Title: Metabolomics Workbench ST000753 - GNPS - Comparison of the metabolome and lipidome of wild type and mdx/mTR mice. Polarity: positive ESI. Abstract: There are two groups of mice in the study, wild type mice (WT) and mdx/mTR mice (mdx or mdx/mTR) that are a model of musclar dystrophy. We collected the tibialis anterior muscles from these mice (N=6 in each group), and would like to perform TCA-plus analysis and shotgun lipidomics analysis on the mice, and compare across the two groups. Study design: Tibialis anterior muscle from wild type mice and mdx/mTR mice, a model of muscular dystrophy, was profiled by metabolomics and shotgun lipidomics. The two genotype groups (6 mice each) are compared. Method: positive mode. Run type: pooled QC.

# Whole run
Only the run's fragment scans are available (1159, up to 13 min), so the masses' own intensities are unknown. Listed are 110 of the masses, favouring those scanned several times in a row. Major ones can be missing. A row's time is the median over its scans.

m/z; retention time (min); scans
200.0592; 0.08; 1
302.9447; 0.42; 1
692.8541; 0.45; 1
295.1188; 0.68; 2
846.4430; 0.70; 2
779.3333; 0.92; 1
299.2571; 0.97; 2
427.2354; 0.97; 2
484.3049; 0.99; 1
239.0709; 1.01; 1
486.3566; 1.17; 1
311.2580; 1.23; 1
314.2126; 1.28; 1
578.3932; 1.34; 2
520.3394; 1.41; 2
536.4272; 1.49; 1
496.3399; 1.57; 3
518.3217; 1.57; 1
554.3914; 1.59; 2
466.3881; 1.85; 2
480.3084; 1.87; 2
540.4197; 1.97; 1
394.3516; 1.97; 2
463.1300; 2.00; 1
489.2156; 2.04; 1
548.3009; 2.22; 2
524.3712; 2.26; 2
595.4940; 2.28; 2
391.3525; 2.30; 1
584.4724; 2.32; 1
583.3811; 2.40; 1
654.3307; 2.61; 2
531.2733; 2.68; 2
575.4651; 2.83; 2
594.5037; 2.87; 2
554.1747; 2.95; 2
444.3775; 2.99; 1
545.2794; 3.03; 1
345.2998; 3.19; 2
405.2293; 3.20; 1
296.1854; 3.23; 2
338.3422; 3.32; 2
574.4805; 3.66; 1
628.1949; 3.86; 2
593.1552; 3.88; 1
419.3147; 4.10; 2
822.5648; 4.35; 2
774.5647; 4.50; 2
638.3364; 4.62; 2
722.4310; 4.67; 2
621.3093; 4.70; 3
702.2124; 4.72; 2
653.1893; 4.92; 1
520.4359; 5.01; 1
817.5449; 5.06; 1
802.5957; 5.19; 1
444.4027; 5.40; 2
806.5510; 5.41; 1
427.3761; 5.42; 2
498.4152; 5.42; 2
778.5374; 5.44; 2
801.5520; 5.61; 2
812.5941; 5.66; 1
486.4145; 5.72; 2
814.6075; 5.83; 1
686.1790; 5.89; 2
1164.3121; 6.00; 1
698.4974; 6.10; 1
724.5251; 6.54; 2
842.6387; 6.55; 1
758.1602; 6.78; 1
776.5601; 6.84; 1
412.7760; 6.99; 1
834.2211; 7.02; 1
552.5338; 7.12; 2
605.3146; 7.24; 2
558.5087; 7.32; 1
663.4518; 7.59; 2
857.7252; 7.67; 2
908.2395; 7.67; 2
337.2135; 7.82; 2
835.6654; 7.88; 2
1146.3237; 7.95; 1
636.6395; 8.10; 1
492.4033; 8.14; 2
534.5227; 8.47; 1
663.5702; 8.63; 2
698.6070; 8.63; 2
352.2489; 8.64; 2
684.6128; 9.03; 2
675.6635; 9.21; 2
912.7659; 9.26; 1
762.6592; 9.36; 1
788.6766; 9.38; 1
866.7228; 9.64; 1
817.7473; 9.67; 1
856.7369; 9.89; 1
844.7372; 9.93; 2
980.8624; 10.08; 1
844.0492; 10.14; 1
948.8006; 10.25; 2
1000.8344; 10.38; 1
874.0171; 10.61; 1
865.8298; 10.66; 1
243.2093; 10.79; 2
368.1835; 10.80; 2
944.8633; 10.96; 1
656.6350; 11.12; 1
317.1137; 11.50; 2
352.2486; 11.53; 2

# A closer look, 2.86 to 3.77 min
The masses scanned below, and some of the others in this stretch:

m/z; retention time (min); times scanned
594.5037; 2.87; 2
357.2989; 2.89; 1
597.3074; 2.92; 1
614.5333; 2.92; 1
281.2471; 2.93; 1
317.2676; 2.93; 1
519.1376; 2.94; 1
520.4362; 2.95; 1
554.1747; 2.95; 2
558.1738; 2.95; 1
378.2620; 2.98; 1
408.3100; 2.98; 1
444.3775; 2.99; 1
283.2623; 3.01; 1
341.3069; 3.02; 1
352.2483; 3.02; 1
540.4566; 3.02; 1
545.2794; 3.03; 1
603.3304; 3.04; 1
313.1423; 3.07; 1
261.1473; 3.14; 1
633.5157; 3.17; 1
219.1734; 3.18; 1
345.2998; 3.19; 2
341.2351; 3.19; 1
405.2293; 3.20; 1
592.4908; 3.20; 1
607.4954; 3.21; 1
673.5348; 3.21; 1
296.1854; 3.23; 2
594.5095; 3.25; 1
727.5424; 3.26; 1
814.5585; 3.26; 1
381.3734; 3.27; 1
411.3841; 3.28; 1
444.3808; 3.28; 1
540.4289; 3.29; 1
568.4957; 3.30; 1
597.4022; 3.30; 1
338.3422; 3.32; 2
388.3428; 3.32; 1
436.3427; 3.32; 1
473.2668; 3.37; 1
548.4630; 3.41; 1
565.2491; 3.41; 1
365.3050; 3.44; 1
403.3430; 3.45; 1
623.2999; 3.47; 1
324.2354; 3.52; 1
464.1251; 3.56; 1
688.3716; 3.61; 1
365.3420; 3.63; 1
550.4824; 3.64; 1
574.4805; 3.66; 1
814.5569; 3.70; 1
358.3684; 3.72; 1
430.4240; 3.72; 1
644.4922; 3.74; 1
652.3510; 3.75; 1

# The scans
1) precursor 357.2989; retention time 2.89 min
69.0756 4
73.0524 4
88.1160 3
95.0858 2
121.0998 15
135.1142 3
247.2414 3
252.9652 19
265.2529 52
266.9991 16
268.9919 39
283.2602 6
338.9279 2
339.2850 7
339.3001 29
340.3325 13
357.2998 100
The ion is C21H41O4+.

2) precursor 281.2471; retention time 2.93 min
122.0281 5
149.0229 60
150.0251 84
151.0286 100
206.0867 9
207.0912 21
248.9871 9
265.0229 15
Best ion formula, uncertain: C18H33O2+. Possibly formed in the source. Much of the strong signal is not assigned to this ion.

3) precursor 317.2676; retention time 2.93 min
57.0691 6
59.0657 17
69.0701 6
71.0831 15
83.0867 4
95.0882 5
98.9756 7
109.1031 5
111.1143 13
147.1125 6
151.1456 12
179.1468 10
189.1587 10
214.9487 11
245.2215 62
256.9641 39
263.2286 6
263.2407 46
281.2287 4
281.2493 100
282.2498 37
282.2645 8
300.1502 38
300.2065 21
Likely formula C18H36O4 ([M+H]+, ion C18H37O4+).

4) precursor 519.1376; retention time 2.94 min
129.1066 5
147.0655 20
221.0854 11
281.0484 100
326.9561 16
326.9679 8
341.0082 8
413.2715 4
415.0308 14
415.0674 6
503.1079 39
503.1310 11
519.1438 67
Reads as siloxane background ion. Confidence 0.95.

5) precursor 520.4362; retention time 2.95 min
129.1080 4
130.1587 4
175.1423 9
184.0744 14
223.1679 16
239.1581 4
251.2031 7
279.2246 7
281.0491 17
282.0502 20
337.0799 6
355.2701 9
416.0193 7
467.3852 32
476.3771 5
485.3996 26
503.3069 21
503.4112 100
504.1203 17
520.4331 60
Ranked ion formulas (unconfirmed): C32H58NO4+, score 0.84. Top candidate: [M+NH4]+ of C32H54O4. Under C32H58NO4+: fragments: 503.4112 C32H55O4+, 485.3996 C32H53O3+, 467.3852 C32H51O2+, 223.1679 C14H23O2+. Neutral losses: NH3 to 503.4112, H2O + NH3 to 485.3996.

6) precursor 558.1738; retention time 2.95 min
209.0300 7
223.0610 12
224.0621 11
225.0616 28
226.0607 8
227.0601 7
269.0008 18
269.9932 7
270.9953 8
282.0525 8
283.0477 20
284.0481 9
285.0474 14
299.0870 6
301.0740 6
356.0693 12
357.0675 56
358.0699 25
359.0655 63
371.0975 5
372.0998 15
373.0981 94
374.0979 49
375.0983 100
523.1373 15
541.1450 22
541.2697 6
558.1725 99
Ranked ion formulas (unconfirmed): C23H32N3O11S+, score 0.23. Neutral losses: H2O + NH3 to 523.1373.

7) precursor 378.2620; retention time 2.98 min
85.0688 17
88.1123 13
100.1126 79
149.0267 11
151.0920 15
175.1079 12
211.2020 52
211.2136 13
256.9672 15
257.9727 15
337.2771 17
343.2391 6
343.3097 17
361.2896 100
Small ions: 100.1126 C6H14N+, 88.1123 C5H14N+.

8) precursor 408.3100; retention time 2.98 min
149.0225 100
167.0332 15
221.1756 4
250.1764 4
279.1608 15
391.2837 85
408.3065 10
Likely formula C24H38O4 ([M+NH4]+, ion C24H42NO4+). Confidence 0.87.
Peak assignments: 149.0225 C8H5O3+ | 167.0332 C8H7O4+ | 221.1756 C11H25O4+ | 391.2837 C24H39O4+ (NH3 lost) | 408.3065 precursor

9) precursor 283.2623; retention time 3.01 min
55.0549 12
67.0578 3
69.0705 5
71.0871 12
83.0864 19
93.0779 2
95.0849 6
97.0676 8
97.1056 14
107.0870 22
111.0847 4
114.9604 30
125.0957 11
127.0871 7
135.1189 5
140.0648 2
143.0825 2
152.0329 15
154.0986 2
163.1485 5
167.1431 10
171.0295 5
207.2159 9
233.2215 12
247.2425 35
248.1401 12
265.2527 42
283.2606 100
Neutral losses: H2O to 265.2527, 2 H2O to 247.2425. Small ions: 167.1431 C11H19O+, 95.0849 C7H11+, 69.0705 C5H9+, 55.0549 C4H7+.

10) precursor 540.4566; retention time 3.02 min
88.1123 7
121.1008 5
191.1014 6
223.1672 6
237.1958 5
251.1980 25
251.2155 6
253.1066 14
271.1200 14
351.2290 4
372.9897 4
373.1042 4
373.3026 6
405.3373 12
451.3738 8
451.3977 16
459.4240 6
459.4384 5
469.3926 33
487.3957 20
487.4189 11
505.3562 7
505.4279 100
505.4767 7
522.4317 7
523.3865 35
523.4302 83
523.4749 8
Neutral losses: NH3 to 523.4302. Small ions: 121.1008 C9H13+, 88.1123 C5H14N+.

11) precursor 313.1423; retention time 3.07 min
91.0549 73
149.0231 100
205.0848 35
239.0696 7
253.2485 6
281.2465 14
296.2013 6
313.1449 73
Likely Benzyl butyl phthalate, CCCCOC(=O)c1ccccc1C(=O)OCc1ccccc1 or a close isomer (C19H20O4, [M+H]+). Confidence 0.79. Class: Benzene and substituted derivatives.
Peak assignments: 91.0549 C7H7+ | 149.0231 C8H5O3+ | 205.0848 C12H13O3+ | 239.0696 C15H11O3+ (C4H10O lost) | 313.1449 precursor
Ranked candidates for C19H20O4 [M+H]+: Benzyl butyl phthalate, CCCCOC(=O)c1ccccc1C(=O)OCc1ccccc1, p=44% | something else, p=56%

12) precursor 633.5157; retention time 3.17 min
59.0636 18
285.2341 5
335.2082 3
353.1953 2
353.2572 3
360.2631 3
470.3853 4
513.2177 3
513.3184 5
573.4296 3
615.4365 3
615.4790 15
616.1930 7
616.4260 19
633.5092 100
Best ion formula, uncertain: C38H69N2O5+. This ion alone may not settle the call.

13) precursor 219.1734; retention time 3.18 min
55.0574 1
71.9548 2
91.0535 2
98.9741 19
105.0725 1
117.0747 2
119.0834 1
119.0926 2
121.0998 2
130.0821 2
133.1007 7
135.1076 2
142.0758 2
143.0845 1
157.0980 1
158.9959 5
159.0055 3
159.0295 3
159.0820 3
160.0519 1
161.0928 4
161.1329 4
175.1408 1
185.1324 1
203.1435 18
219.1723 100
Small ions: 161.1329 C12H17+, 133.1007 C10H13+, 91.0535 C7H7+.

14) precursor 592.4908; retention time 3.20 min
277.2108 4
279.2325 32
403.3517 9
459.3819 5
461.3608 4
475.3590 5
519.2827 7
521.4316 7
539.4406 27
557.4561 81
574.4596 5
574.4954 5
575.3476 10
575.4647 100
Likely formula C36H62O5 ([M+NH4]+, ion C36H66NO5+). Confidence 0.89.
Peak assignments: 279.2325 C18H31O2+ | 459.3819 C30H51O3+ | 461.3608 C29H49O4+ | 557.4561 C36H61O4+ (H2O + NH3 lost) | 575.4647 C36H63O5+ (NH3 lost)

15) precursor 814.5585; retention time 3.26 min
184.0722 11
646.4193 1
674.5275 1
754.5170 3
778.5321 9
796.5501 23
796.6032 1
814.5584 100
Best ion formula, uncertain: C44H81NO10P+. Confidence 0.83.
Peak assignments: 184.0722 C5H15NO4P+ | 674.5275 C41H73NO4P+ | 754.5170 C42H75O9P+• | 796.5501 C44H79NO9P+ (H2O lost) | 814.5584 precursor

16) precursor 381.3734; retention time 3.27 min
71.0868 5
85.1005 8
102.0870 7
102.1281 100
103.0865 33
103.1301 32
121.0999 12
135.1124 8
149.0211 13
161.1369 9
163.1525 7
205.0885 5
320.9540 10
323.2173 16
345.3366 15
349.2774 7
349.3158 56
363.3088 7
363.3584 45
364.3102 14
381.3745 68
Small ions: 135.1124 C5H15N2O2+, 103.0865 C4H11N2O+, 102.1281 C6H16N+, 85.1005 C6H13+.

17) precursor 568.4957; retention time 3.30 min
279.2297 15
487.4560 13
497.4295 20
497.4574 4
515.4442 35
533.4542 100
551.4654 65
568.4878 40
Best ion formula, uncertain: C34H66NO5+. Confidence 0.58.
Peak assignments: 497.4574 C31H61O4+ (C3H5NO lost) | 515.4442 C34H59O3+ (2 H2O + NH3 lost) | 533.4542 C34H61O4+ (H2O + NH3 lost) | 551.4654 C34H63O5+ (NH3 lost) | 568.4878 precursor

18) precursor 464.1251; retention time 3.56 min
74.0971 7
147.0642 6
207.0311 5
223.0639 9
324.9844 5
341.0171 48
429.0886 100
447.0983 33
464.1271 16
Reads as siloxane background ion. Confidence 0.95.

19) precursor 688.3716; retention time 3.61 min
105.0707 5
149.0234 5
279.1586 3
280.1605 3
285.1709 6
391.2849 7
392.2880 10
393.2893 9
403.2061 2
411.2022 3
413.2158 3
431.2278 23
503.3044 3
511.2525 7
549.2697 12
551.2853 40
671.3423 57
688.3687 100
Ranked ion formulas (unconfirmed): C41H49F3N3O3+, score 0.09. Small ions: 105.0707 C8H9+.

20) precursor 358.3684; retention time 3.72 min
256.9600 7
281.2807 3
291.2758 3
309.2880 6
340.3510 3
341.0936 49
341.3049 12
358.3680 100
Best ion formula, uncertain: C22H48NO2+.

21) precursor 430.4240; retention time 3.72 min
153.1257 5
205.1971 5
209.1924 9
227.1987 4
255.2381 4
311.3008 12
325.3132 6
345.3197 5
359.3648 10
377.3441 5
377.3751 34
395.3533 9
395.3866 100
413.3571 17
Best ion formula, uncertain: C26H56NO3+. Confidence 0.56.
Peak assignments: 359.3648 C26H47+ | 395.3866 C26H51O2+ (H2O + NH3 lost)

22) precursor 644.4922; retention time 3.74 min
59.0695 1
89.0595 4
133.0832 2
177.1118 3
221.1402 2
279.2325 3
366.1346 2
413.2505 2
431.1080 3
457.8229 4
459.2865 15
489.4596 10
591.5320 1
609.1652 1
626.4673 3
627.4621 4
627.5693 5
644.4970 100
Best ion formula, uncertain: C32H70NO11+.

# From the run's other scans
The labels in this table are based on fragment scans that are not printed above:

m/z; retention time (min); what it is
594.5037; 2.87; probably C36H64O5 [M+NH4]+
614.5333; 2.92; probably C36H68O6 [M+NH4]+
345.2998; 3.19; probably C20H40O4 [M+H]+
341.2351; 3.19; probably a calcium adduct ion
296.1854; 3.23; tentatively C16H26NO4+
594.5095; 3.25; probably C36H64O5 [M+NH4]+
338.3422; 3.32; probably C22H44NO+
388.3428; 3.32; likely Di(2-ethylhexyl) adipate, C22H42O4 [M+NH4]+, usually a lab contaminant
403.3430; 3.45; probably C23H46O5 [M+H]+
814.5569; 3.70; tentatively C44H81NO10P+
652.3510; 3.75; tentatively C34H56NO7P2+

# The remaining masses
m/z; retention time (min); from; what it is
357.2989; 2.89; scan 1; probably C21H41O4+
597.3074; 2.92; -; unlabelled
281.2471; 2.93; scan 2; tentatively C18H33O2+ (the spectrum may be mixed)
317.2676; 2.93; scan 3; probably C18H36O4 [M+H]+
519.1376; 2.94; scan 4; probably a siloxane background ion
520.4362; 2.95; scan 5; unlabelled
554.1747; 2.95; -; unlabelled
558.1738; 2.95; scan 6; unlabelled
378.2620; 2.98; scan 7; unlabelled
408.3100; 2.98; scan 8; probably C24H38O4 [M+NH4]+
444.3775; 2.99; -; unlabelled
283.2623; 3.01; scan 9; unlabelled
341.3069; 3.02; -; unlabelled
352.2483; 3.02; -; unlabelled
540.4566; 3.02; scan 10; unlabelled
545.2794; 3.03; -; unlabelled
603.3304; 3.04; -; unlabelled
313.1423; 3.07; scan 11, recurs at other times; likely Benzyl butyl phthalate or an isomer, C19H20O4 [M+H]+, usually a lab contaminant (perhaps background, or a peak's tail)
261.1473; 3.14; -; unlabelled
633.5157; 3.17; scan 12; tentatively C38H69N2O5+
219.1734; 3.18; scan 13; unlabelled
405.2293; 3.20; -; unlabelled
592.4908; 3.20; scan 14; probably C36H62O5 [M+NH4]+
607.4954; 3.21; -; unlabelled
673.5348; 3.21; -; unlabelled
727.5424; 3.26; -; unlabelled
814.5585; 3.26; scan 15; tentatively C44H81NO10P+
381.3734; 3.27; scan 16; unlabelled
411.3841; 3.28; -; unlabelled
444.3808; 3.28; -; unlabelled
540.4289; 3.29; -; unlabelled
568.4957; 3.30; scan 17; tentatively C34H66NO5+
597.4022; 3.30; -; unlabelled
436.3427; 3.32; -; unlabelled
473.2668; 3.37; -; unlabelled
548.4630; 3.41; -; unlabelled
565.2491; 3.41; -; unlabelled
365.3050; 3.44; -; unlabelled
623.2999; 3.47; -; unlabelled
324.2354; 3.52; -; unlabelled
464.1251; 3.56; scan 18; probably a siloxane background ion
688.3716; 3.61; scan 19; unlabelled
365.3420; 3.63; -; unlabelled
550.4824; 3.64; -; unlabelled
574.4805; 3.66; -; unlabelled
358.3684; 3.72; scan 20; tentatively C22H48NO2+
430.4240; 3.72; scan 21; tentatively C26H56NO3+
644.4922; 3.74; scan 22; tentatively C32H70NO11+